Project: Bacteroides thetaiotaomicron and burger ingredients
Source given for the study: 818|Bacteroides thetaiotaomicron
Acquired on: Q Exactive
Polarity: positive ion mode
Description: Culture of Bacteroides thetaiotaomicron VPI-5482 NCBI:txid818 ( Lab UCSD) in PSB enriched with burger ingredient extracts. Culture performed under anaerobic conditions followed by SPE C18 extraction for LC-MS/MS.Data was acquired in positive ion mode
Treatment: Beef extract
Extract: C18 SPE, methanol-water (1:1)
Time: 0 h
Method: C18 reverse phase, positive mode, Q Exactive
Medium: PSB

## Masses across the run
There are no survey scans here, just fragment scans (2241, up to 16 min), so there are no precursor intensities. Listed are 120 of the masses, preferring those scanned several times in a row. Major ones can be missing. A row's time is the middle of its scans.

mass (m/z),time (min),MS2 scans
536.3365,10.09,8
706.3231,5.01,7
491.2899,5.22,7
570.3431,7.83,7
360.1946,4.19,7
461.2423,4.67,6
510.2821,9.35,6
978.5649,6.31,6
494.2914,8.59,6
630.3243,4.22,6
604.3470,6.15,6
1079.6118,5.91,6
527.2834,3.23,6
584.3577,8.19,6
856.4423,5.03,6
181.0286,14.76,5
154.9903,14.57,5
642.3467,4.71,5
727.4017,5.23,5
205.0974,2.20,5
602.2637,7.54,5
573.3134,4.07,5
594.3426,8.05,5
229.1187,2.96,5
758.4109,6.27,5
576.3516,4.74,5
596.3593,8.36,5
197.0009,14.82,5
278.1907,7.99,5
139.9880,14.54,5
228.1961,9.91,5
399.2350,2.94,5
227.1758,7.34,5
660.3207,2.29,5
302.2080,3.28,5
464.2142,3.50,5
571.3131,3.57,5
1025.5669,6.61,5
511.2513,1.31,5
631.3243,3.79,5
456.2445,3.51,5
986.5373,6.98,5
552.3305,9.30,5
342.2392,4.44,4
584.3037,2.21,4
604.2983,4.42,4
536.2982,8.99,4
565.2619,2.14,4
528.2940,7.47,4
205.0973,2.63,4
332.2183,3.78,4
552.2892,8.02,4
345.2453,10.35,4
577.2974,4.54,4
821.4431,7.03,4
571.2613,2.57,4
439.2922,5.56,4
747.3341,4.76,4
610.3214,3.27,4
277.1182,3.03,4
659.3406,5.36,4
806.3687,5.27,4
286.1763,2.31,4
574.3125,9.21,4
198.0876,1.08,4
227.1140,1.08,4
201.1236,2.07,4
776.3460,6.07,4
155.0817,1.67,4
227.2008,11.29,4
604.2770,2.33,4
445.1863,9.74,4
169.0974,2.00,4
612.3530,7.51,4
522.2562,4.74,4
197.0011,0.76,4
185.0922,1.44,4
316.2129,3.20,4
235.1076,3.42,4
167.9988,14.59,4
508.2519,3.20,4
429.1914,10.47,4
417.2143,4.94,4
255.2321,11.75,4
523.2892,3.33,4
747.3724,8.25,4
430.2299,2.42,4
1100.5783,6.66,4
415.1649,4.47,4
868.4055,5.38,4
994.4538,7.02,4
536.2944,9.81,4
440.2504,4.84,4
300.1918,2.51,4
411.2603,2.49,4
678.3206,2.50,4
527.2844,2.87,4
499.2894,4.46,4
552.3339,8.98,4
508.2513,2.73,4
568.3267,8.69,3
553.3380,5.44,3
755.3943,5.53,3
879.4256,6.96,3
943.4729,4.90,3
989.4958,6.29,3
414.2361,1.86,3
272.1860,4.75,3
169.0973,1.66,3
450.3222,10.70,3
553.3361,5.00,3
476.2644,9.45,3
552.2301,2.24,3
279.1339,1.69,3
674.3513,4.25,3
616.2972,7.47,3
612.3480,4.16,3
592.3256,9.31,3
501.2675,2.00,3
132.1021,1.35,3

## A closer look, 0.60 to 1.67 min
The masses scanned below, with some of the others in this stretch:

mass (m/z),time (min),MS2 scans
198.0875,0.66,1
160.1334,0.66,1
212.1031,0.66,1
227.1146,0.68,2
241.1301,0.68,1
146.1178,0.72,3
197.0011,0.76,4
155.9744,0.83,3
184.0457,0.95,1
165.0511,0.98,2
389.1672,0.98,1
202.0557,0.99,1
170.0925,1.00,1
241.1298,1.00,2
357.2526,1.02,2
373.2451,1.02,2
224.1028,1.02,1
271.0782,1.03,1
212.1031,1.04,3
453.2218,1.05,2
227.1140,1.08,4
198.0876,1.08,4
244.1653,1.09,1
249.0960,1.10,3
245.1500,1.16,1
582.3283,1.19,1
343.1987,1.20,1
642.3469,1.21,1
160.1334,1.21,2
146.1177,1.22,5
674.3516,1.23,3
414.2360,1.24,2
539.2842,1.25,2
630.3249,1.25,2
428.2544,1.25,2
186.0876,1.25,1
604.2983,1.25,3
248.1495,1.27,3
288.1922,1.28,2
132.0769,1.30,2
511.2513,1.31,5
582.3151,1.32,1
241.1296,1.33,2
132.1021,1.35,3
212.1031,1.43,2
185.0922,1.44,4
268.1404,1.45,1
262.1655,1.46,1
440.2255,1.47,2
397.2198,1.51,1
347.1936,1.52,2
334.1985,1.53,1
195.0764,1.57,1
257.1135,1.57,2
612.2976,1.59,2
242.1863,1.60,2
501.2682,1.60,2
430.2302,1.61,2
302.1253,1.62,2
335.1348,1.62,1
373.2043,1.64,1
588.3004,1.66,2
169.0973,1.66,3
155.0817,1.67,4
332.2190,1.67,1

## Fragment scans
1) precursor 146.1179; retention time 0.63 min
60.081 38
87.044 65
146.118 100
Composition C7H16NO2+; not identified further. (p = 1.00).
Peak assignments: 146.118: precursor; 87.044: C4H7O2+ loss of C3H9N; 60.081: C3H10N+ loss of C4H6O2
Structure candidates for C7H16NO2 [M]+, most likely first: 0.22 Deoxycarnitine, C[N+](C)(C)CCCC(=O)O; 0.22 Acetylcholine, CC(=O)OCC[N+](C)(C)C; 0.56 not listed

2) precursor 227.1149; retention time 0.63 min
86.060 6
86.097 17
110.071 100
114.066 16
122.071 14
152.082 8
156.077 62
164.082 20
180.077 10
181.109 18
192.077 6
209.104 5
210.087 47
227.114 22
Putatively Carnosine (C9H14N4O3, [M+H]+): O=C(O)C(Cc1c[nH]cn1)NC(=O)CCN.
Peak assignments: 227.114: precursor; 210.087: C9H12N3O3+ loss of NH3; 209.104: C9H13N4O2+ loss of H2O; 192.077: C9H10N3O2+ loss of H2O + NH3; 181.109: C8H13N4O+ loss of CH2O2; 180.077: C8H10N3O2+ loss of CH5NO; 164.082: C8H10N3O+ loss of CH5NO2; 156.077: C6H10N3O2+ (*NC(Cc1c[nH]cn1)C(=O)O); 152.082: C7H10N3O+ loss of C2H5NO2; 122.071: C6H8N3+; 110.071: C5H8N3+ histidine immonium

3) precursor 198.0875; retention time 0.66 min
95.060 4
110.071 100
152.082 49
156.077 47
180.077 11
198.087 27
Putatively N-Acetylhistidine (C8H11N3O3, [M+H]+): CC(=O)NC(Cc1cnc[nH]1)C(=O)O. Belongs to Organic acids and derivatives > Carboxylic acids and derivatives.
Peak assignments: 198.087: precursor; 180.077: C8H10N3O2+ loss of H2O; 156.077: C6H10N3O2+ loss of C2H2O; 152.082: C7H10N3O+ loss of CH2O2; 110.071: C5H8N3+ histidine immonium; 95.060: C5H7N2+

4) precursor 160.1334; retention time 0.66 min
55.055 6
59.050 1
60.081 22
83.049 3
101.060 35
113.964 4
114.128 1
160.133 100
Composition C8H18NO2+; not identified further. (p = 1.00).
Peak assignments: 160.133: precursor; 101.060: C5H9O2+ loss of C3H9N; 83.049: C5H7O+; 60.081: C3H10N+; 55.055: C4H7+

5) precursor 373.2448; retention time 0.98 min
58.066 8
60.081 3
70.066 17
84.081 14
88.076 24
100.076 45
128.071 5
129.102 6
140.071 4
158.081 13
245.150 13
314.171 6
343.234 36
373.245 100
Composition C17H33N4O5+; not identified further. (p = 0.93).
Peak assignments: 373.245: precursor; 343.234: C16H31N4O4+ loss of CH2O; 314.171: C14H24N3O5+ loss of C3H9N; 245.150: C11H21N2O4+; 158.081: C7H12NO3+; 140.071: C7H10NO2+; 129.102: C6H13N2O+; 128.071: C6H10NO2+; 100.076: C5H10NO+; 88.076: C4H10NO+; 84.081: C5H10N+; 70.066: C4H8N+; 60.081: C3H10N+; 58.066: C3H8N+

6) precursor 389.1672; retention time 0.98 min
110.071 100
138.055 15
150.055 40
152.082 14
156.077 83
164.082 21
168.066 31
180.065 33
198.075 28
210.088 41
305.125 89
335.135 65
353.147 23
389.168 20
C15H25N4O8+; most likely C15H24N4O8 as [M+H]+. No structure assigned. (p = 0.99). Likely class: Peptidomimetics.
Peak assignments: 389.168: precursor; 353.147: C15H21N4O6+ loss of 2 H2O; 335.135: C15H19N4O5+ loss of 3 H2O; 305.125: C14H17N4O4+; 210.088: C9H12N3O3+; 198.075: C9H12NO4+; 180.065: C7H8N4O2+•; 168.066: C8H10NO3+; 164.082: C8H10N3O+; 156.077: C6H10N3O2+; 152.082: C7H10N3O+; 150.055: C8H8NO2+; 138.055: C7H8NO2+; 110.071: C5H8N3+
Structure candidates for C15H24N4O8 [M+H]+, most likely first: 0.17 O=C(CCNCC(=O)C(O)C(O)C(O)CO)NC(Cc1cnc[nH]1)C(=O)O (in silico); 0.03 O=C(CCNCC1(O)OC(CO)C(O)C1O)NC(Cc1cnc[nH]1)C(=O)O (in silico); 0.80 not listed

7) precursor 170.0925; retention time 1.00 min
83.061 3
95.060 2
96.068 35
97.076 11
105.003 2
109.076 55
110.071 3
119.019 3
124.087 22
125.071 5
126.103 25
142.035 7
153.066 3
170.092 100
Composition C7H12N3O2+; not identified further. (p = 1.00). Likely class: Carboxylic acids and derivatives. May be an in-source fragment.
Peak assignments: 170.092: precursor; 153.066: C7H9N2O2+ loss of NH3; 126.103: C6H12N3+ loss of CO2; 125.071: C6H9N2O+ loss of CH3NO; 124.087: C6H10N3+ loss of CH2O2; 110.071: C5H8N3+ loss of C2H4O2; 109.076: C6H9N2+ loss of CH3NO2; 97.076: C5H9N2+ loss of C2H3NO2; 83.061: C4H7N2+ loss of C3H5NO2

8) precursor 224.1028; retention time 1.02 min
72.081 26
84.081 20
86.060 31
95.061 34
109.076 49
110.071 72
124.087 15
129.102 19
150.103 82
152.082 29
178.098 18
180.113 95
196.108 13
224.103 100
Composition C10H14N3O3+; not identified further. (p = 0.95).
Peak assignments: 224.103: precursor; 196.108: C9H14N3O2+ loss of CO; 180.113: C9H14N3O+ loss of CO2; 178.098: C9H12N3O+ loss of CH2O2; 152.082: C7H10N3O+ loss of C3H4O2; 150.103: C8H12N3+ loss of C2H2O3; 124.087: C6H10N3+; 110.071: C5H8N3+; 109.076: C6H9N2+; 95.061: C5H7N2+; 86.060: C4H8NO+; 84.081: C5H10N+; 72.081: C4H10N+

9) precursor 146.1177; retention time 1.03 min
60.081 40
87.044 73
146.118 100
Composition C7H16NO2+; not identified further. (p = 1.00).
Peak assignments: 146.118: precursor; 87.044: C4H7O2+ loss of C3H9N; 60.081: C3H10N+ loss of C4H6O2

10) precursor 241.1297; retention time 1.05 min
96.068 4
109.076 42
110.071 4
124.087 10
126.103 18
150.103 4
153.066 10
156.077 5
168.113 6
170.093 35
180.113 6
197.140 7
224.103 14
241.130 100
Anserine, C10H16N4O3, [M+H]+, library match (level 2). SMILES Cn1cncc1CC(NC(=O)CCN)C(=O)O.
Peak assignments: 241.130: precursor; 224.103: C10H14N3O3+ loss of NH3; 197.140: C9H17N4O+ loss of CO2; 180.113: C9H14N3O+ loss of CH3NO2; 170.093: C7H12N3O2+ (*NC(Cc1cncn1C)C(=O)O); 168.113: C8H14N3O+ loss of C2H3NO2; 153.066: C7H9N2O2+ (*C(Cc1cncn1C)C(=O)O); 150.103: C8H12N3+ loss of C2H5NO3; 126.103: C6H12N3+; 124.087: C6H10N3+; 110.071: C5H8N3+ histidine immonium; 109.076: C6H9N2+

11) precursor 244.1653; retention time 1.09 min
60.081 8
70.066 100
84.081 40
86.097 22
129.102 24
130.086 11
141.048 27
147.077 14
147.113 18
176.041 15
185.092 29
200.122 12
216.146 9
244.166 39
Composition C11H22N3O3+; not identified further. (p = 0.99). Likely class: Carboxylic acids and derivatives. May be an in-source fragment.
Peak assignments: 244.166: precursor; 185.092: C8H13N2O3+ loss of C3H9N; 147.113: C6H15N2O2+ loss of C5H7NO; 147.077: C5H11N2O3+ loss of C6H11N; 130.086: C6H12NO2+; 129.102: C6H13N2O+; 86.097: C5H12N+; 84.081: C5H10N+; 70.066: C4H8N+; 60.081: C3H10N+

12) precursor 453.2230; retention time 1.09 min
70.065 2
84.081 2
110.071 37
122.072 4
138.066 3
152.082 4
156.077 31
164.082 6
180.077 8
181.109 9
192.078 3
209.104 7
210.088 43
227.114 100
Composition C18H29N8O6+; not identified further. (p = 1.00). Likely class: Peptidomimetics.
Peak assignments: 227.114: C9H15N4O3+; 210.088: C9H12N3O3+; 209.104: C9H13N4O2+; 181.109: C8H13N4O+; 180.077: C8H10N3O2+; 164.082: C8H10N3O+; 156.077: C6H10N3O2+; 110.071: C5H8N3+

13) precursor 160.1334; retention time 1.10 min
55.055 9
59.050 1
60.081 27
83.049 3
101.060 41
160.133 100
Composition C8H18NO2+; not identified further. (p = 1.00).
Peak assignments: 160.133: precursor; 101.060: C5H9O2+ loss of C3H9N; 83.049: C5H7O+; 60.081: C3H10N+; 55.055: C4H7+

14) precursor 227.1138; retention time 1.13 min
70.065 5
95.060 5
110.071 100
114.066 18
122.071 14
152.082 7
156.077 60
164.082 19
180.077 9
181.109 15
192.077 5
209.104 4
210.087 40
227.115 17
[M+H]+ of Carnosine (C9H14N4O3); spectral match. NCCC(=O)NC(Cc1c[nH]cn1)C(=O)O. (Peptidomimetics).
Peak assignments: 227.115: precursor; 210.087: C9H12N3O3+ loss of NH3; 209.104: C9H13N4O2+ loss of H2O; 192.077: C9H10N3O2+ loss of H2O + NH3; 181.109: C8H13N4O+ loss of CH2O2; 180.077: C8H10N3O2+ loss of CH5NO; 164.082: C8H10N3O+ loss of CH5NO2; 156.077: C6H10N3O2+ (*NC(Cc1c[nH]cn1)C(=O)O); 152.082: C7H10N3O+ loss of C2H5NO2; 122.071: C6H8N3+; 110.071: C5H8N3+ histidine immonium; 95.060: C5H7N2+

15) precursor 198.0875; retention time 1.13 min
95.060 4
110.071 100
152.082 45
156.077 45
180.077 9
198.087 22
Putatively N-Acetylhistidine (C8H11N3O3, [M+H]+): CC(=O)NC(Cc1cnc[nH]1)C(=O)O.
Peak assignments: 198.087: precursor; 180.077: C8H10N3O2+ loss of H2O; 156.077: C6H10N3O2+ loss of C2H2O; 152.082: C7H10N3O+ loss of CH2O2; 110.071: C5H8N3+ histidine immonium; 95.060: C5H7N2+

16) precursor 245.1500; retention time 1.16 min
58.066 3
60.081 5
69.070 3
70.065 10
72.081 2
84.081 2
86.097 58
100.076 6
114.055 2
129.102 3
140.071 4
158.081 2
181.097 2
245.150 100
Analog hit: Leu-Glu | CC(C)CC(N)C(=O)NC(CCC(=O)O)C(=O)O | [M+H]+ | delta -15.9949 | -O. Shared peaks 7, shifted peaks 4. Formula C11H20N2O4, [M+H]+. The formula is firmer than the structure.
Peak assignments: 245.150: precursor; 129.102: C6H13N2O+; 114.055: C5H8NO2+; 100.076: C5H10NO+; 86.097: C5H12N+; 84.081: C5H10N+; 72.081: C4H10N+; 70.065: C4H8N+; 69.070: C5H9+

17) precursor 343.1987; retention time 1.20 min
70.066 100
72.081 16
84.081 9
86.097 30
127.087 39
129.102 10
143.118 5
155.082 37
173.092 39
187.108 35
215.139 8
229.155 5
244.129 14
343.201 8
C15H27N4O5+; most likely C15H26N4O5 as [M+H]+. No structure assigned. (p = 0.94).
Peak assignments: 343.201: precursor; 244.129: C10H18N3O4+ loss of C5H9NO; 229.155: C11H21N2O3+; 215.139: C10H19N2O3+; 187.108: C8H15N2O3+; 173.092: C7H13N2O3+; 155.082: C7H11N2O2+; 143.118: C7H15N2O+; 129.102: C6H13N2O+; 127.087: C6H11N2O+; 86.097: C5H12N+; 84.081: C5H10N+; 72.081: C4H10N+; 70.066: C4H8N+
Structure candidates for C15H26N4O5 [M+H]+, most likely first: 0.23 CC(NC(=O)C1CCCN1C(=O)CNC(=O)C(N)C(C)C)C(=O)O (in silico); 0.77 not listed

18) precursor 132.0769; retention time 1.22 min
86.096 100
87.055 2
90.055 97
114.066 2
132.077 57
Composition C4H10N3O2+; not identified further.

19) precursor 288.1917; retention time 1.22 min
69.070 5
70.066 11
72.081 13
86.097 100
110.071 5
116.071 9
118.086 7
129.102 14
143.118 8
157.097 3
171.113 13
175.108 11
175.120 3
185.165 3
Tentatively Ile-Gly-Val, CCC(C)C(N)C(=O)NCC(=O)NC(C(=O)O)C(C)C or a related isomer (C13H25N3O4, [M+H]+). (p = 0.56).
Peak assignments: 175.108: C7H15N2O3+; 171.113: C8H15N2O2+; 143.118: C7H15N2O+; 129.102: C6H13N2O+; 118.086: C5H12NO2+; 116.071: C5H10NO2+; 110.071: C5H8N3+; 86.097: C5H12N+; 72.081: C4H10N+; 70.066: C4H8N+; 69.070: C5H9+

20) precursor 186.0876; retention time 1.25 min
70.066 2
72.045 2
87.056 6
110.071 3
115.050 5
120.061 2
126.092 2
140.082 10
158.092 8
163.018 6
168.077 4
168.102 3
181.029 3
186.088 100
Composition C7H12N3O3+; not identified further. (p = 0.95).
Peak assignments: 186.088: precursor; 168.077: C7H10N3O2+ loss of H2O; 158.092: C6H12N3O2+ loss of CO; 140.082: C6H10N3O+ loss of CH2O2; 115.050: C4H7N2O2+ loss of C3H5NO; 110.071: C5H8N3+ loss of C2H4O3; 87.056: C3H7N2O+ loss of C4H5NO2; 72.045: C3H6NO+; 70.066: C4H8N+

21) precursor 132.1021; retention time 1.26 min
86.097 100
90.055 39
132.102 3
Tentatively Leucine, CC(C)CC(N)C(=O)O or a related isomer (C6H13NO2, [M+H]+). (p = 0.55). Likely class: Carboxylic acids and derivatives.
Peak assignments: 132.102: precursor; 90.055: C3H8NO2+ loss of C3H6; 86.097: C5H12N+ loss of CH2O2

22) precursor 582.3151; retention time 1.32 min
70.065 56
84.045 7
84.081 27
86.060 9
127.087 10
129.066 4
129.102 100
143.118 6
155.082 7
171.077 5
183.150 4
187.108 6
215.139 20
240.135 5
Ranked ion formulas (unconfirmed): C30H45N3NaO7+, score 0.10. By mass alone: 171.077 C7H11N2O3+, 155.082 C7H11N2O2+, 143.118 C7H15N2O+, 129.102 C6H13N2O+, 127.087 C6H11N2O+, 86.060 C4H8NO+, 84.081 C5H10N+, 84.045 C4H6NO+, 70.065 C4H8N+.

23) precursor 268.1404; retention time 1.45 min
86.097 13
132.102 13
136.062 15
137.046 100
C11H18N5O3+; most likely C11H17N5O3 as [M+H]+. No structure assigned. (p = 0.90). Likely class: Carboxylic acids and derivatives.
Peak assignments: 137.046: C5H5N4O+; 136.062: C5H6N5+; 132.102: C6H14NO2+; 86.097: C5H12N+

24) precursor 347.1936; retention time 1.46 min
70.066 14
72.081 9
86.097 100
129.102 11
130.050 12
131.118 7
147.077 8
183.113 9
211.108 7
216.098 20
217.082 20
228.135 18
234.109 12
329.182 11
Tentatively Ile-Asn-Thr, CCC(C)C(N)C(=O)NC(CC(N)=O)C(=O)NC(C(=O)O)C(C)O or a related isomer (C14H26N4O6, [M+H]+). (p = 0.52). Likely class: Polypeptides.
Peak assignments: 329.182: C14H25N4O5+ loss of H2O; 234.109: C8H16N3O5+; 228.135: C10H18N3O3+; 217.082: C8H13N2O5+; 216.098: C8H14N3O4+; 211.108: C10H15N2O3+; 183.113: C9H15N2O2+; 147.077: C5H11N2O3+; 131.118: C6H15N2O+; 130.050: C5H8NO3+; 129.102: C6H13N2O+; 86.097: C5H12N+; 72.081: C4H10N+; 70.066: C4H8N+
Structure candidates for C14H26N4O6 [M+H]+, most likely first: 0.42 Ile-Asn-Thr, CCC(C)C(N)C(=O)NC(CC(N)=O)C(=O)NC(C(=O)O)C(C)O; 0.07 Leu-Asn-Thr, CC(C)CC(N)C(=O)NC(CC(N)=O)C(=O)NC(C(=O)O)C(C)O; 0.51 not listed

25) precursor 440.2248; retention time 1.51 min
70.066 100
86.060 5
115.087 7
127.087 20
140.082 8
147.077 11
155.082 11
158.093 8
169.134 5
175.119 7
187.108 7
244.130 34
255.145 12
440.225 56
C18H30N7O6+; most likely C18H29N7O6 as [M+H]+. No structure assigned. (p = 0.87). Likely class: Polypeptides. This scan alone may not settle the call.
Peak assignments: 440.225: precursor; 255.145: C11H19N4O3+; 244.130: C10H18N3O4+; 187.108: C8H15N2O3+; 175.119: C6H15N4O2+; 169.134: C9H17N2O+; 158.093: C6H12N3O2+; 155.082: C7H11N2O2+; 147.077: C5H11N2O3+; 140.082: C6H10N3O+; 127.087: C6H11N2O+; 115.087: C5H11N2O+; 86.060: C4H8NO+; 70.066: C4H8N+
Structure candidates for C18H29N7O6 [M+H]+, most likely first: 0.13 N=C(N)NCCCC(NC(=O)C1CCCN1C(=O)CNC(=O)C1CCC(=O)N1)C(=O)O (in silico); 0.87 not listed

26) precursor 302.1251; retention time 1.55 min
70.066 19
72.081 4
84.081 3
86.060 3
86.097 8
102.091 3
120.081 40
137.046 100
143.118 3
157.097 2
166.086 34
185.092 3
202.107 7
Ranked ion formulas (unconfirmed): C14H16N5O3+, score 0.45. By mass alone: 137.046 C5H5N4O+, 120.081 C8H10N+, 86.097 C5H12N+, 70.066 C4H8N+.

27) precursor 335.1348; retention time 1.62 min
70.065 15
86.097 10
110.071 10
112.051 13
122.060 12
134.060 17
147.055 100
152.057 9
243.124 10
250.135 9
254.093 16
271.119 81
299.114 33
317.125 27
C15H19N4O5+; most likely C15H18N4O5 as [M+H]+. No structure assigned. (p = 0.74). Likely class: Carboxylic acids and derivatives.
Peak assignments: 317.125: C15H17N4O4+ loss of H2O; 299.114: C15H15N4O3+ loss of 2 H2O; 271.119: C14H15N4O2+ loss of CH2O2 + H2O; 254.093: C14H12N3O2+; 243.124: C13H15N4O+ loss of C2H4O4; 147.055: C8H7N2O+; 134.060: C8H8NO+; 122.060: C7H8NO+; 112.051: C4H6N3O+; 110.071: C5H8N3+; 86.097: C5H12N+; 70.065: C4H8N+
Structure candidates for C15H18N4O5 [M+H]+, most likely first: 0.12 O=Cc1ccc(CO)n1CCC(=O)NC(Cc1cnc[nH]1)C(=O)O (in silico); 0.05 Cc1ncc(CC(=O)NC(Cc2cnc[nH]2)C(=O)O)c(CO)c1O (in silico); 0.83 not listed

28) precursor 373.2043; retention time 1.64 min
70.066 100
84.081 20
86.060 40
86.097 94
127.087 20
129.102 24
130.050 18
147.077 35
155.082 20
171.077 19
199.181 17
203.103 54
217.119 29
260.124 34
By mass alone: 171.077 C7H11N2O3+, 155.082 C7H11N2O2+, 147.077 C5H11N2O3+, 130.050 C5H8NO3+, 127.087 C6H11N2O+, 86.097 C5H12N+, 86.060 C4H8NO+, 84.081 C5H10N+, 70.066 C4H8N+.

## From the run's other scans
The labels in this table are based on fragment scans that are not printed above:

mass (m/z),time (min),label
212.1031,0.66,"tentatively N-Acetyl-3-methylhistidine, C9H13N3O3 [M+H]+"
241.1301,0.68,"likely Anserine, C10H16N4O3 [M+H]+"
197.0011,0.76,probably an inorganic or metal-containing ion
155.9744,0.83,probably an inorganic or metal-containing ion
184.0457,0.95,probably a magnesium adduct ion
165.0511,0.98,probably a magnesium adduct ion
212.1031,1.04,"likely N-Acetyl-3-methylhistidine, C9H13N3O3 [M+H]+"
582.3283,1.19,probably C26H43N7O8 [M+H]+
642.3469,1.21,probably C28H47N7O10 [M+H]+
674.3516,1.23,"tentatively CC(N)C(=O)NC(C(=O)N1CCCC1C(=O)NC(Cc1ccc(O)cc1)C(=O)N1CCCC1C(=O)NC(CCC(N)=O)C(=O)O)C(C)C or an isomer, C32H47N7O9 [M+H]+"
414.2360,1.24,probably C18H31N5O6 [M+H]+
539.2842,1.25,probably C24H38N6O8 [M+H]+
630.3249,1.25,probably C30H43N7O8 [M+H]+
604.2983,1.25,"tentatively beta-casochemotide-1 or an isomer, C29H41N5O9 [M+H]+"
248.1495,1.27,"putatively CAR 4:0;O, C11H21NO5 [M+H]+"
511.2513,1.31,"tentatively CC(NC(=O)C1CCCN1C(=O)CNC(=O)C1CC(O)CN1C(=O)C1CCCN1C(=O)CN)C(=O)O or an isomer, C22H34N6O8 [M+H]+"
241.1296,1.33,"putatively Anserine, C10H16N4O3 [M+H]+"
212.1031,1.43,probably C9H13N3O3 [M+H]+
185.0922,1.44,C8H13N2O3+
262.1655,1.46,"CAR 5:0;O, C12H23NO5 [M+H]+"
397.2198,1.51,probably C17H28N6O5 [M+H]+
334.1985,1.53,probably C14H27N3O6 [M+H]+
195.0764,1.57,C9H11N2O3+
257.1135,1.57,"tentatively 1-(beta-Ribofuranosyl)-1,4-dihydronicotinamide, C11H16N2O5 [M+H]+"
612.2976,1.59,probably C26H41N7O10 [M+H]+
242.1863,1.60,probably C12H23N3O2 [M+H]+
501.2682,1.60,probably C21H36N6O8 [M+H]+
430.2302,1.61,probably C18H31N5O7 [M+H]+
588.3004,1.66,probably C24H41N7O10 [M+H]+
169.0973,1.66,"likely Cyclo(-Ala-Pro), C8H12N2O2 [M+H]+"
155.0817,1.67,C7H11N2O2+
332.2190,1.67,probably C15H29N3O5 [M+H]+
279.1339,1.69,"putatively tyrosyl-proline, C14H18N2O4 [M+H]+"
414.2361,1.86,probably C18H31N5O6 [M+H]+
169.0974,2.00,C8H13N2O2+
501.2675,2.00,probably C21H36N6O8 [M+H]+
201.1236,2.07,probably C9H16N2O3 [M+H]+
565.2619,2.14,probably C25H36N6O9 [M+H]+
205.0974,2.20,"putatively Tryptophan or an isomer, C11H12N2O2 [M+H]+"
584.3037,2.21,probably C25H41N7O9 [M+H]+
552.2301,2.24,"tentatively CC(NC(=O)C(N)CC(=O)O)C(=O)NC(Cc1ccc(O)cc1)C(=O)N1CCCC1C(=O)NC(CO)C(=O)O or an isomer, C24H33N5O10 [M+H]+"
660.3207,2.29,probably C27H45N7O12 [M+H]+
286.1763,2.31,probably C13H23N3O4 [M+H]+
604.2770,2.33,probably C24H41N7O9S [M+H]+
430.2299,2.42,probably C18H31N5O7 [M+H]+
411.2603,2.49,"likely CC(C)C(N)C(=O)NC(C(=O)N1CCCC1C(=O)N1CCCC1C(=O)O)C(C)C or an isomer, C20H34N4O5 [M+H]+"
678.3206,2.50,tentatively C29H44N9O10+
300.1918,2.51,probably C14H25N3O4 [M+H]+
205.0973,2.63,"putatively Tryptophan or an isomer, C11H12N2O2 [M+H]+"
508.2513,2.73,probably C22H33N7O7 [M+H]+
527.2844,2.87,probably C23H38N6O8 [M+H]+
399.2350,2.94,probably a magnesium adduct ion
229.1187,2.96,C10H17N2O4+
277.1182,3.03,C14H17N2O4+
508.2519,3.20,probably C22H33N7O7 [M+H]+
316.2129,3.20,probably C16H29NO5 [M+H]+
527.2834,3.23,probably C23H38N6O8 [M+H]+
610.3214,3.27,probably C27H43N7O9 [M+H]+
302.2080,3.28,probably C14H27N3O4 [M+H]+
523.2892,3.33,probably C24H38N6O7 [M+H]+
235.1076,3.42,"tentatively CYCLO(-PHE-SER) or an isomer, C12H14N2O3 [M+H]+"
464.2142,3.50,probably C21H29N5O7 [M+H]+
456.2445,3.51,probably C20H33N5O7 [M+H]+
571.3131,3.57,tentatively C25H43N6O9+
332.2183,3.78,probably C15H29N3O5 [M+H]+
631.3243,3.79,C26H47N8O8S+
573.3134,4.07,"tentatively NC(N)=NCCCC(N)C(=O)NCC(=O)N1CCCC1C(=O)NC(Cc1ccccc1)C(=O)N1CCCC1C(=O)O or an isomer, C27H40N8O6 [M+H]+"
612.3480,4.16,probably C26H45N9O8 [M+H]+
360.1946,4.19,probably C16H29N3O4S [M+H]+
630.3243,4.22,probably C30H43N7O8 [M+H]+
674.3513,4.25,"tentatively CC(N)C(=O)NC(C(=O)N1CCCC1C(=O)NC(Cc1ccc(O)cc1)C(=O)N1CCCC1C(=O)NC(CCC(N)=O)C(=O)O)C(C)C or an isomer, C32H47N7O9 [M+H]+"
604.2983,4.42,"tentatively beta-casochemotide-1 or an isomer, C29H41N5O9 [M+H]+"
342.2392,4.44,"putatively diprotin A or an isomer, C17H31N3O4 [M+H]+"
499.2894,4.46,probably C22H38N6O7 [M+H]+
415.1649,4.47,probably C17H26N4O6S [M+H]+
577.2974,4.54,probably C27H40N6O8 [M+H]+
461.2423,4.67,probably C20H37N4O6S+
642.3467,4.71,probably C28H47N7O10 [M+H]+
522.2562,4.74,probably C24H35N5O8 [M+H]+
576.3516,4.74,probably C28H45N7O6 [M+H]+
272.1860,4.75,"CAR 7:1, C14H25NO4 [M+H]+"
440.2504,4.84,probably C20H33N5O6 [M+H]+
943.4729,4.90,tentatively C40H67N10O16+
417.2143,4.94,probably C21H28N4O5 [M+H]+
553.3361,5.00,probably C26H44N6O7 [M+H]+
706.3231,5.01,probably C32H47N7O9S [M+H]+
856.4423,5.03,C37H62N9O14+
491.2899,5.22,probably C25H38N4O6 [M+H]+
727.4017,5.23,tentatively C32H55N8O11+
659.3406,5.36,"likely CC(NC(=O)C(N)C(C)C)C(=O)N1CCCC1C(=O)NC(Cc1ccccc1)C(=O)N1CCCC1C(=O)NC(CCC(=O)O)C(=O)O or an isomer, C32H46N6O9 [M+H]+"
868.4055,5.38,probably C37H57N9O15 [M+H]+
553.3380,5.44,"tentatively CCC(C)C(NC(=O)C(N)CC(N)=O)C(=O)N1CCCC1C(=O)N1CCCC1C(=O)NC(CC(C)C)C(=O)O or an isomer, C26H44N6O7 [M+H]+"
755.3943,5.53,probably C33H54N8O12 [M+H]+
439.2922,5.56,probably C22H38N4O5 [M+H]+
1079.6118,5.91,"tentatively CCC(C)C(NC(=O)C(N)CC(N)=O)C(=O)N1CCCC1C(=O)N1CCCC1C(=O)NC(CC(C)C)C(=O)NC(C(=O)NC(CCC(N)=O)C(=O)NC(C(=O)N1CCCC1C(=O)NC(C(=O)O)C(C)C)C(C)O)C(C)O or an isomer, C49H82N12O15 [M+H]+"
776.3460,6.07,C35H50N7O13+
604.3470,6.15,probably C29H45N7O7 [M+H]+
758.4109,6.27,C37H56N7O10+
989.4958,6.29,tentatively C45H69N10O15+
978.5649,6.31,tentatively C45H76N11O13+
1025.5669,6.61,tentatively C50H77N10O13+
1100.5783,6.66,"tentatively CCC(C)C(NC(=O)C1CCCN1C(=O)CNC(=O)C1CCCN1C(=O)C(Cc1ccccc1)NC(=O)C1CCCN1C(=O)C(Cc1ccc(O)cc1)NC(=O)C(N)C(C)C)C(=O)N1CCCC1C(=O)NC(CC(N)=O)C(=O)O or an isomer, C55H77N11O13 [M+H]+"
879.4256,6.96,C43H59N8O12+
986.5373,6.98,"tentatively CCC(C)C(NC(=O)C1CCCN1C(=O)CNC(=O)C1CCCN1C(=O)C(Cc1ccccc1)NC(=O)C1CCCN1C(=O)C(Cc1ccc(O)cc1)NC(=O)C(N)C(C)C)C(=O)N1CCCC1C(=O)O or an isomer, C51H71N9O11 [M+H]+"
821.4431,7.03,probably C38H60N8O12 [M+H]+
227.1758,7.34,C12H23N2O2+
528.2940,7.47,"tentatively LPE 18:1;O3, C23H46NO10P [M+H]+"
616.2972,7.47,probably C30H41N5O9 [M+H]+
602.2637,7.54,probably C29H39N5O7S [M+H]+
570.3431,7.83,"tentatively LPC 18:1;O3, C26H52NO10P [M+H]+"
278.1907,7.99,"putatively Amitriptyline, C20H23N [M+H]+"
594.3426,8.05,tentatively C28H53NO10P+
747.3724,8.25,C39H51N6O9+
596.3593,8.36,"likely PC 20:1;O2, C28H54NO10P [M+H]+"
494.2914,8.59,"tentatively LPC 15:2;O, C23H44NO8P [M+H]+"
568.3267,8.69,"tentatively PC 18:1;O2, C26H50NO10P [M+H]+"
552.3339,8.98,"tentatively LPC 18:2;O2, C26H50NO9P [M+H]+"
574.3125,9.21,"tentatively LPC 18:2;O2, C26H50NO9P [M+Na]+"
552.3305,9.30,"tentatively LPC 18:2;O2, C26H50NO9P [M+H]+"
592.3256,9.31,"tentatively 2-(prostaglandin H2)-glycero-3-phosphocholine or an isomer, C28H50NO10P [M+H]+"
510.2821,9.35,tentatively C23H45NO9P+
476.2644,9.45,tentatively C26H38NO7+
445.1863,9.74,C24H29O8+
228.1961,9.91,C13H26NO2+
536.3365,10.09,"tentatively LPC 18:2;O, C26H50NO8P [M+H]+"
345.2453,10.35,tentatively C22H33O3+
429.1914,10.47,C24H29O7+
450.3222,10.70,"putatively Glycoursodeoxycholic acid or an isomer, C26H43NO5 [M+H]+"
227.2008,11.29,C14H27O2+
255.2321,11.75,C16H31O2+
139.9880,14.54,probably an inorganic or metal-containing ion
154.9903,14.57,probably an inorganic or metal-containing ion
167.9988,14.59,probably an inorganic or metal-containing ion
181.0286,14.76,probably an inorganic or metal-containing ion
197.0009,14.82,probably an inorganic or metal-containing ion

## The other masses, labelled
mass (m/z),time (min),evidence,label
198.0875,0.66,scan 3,"putatively N-Acetylhistidine, C8H11N3O3 [M+H]+"
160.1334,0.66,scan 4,C8H18NO2+
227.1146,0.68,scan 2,"putatively Carnosine, C9H14N4O3 [M+H]+"
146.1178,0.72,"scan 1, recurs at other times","C7H16NO2+ (perhaps background, or a peak's tail)"
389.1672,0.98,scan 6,probably C15H24N4O8 [M+H]+
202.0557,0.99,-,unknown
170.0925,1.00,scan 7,C7H12N3O2+
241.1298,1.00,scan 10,"putatively Anserine, C10H16N4O3 [M+H]+"
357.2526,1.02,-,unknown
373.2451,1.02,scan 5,C17H33N4O5+
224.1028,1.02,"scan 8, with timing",probably [M+H-NH3]+ of the molecule that gives 241.1298 (putatively Anserine)
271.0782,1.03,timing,probably [M+2Na-H]+ of the molecule that gives 227.1140 (putatively Carnosine)
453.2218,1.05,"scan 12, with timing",probably [2M+H]+ of the molecule that gives 227.1140 (putatively Carnosine)
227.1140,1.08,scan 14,"putatively Carnosine, C9H14N4O3 [M+H]+"
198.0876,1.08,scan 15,"putatively N-Acetylhistidine, C8H11N3O3 [M+H]+"
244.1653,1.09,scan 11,C11H22N3O3+
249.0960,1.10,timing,probably [M+Na]+ of the molecule that gives 227.1140 (putatively Carnosine)
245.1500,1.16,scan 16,probably C11H20N2O4 [M+H]+
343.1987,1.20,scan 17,probably C15H26N4O5 [M+H]+
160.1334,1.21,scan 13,C8H18NO2+
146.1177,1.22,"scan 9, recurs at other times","C7H16NO2+ (perhaps background, or a peak's tail)"
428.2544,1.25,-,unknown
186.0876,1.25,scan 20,C7H12N3O3+
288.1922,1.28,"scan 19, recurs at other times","tentatively Ile-Gly-Val or an isomer, C13H25N3O4 [M+H]+ (perhaps background, or a peak's tail)"
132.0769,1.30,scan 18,probably C4H10N3O2+
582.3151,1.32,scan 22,unknown
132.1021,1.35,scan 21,"tentatively Leucine or an isomer, C6H13NO2 [M+H]+"
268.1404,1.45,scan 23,probably C11H17N5O3 [M+H]+
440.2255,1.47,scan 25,probably C18H29N7O6 [M+H]+
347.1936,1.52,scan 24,"tentatively Ile-Asn-Thr or an isomer, C14H26N4O6 [M+H]+"
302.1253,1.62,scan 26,unknown
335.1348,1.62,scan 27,probably C15H18N4O5 [M+H]+
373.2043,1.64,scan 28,unknown
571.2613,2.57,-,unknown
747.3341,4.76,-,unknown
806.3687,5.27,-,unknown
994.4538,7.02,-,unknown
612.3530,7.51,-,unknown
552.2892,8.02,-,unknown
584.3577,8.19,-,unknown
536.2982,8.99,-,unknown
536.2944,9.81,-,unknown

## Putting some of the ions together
- At 1.00 min, 2 masses probably come from one molecule, putatively Anserine (C10H16N4O3): 241.1298 [M+H]+ and 224.1028 [M+H-NH3]+.
- At 1.08 min, 4 masses probably come from one molecule, putatively Carnosine (C9H14N4O3): 227.1140 [M+H]+, 249.0960 [M+Na]+, 271.0782 [M+2Na-H]+ and 453.2218 [2M+H]+.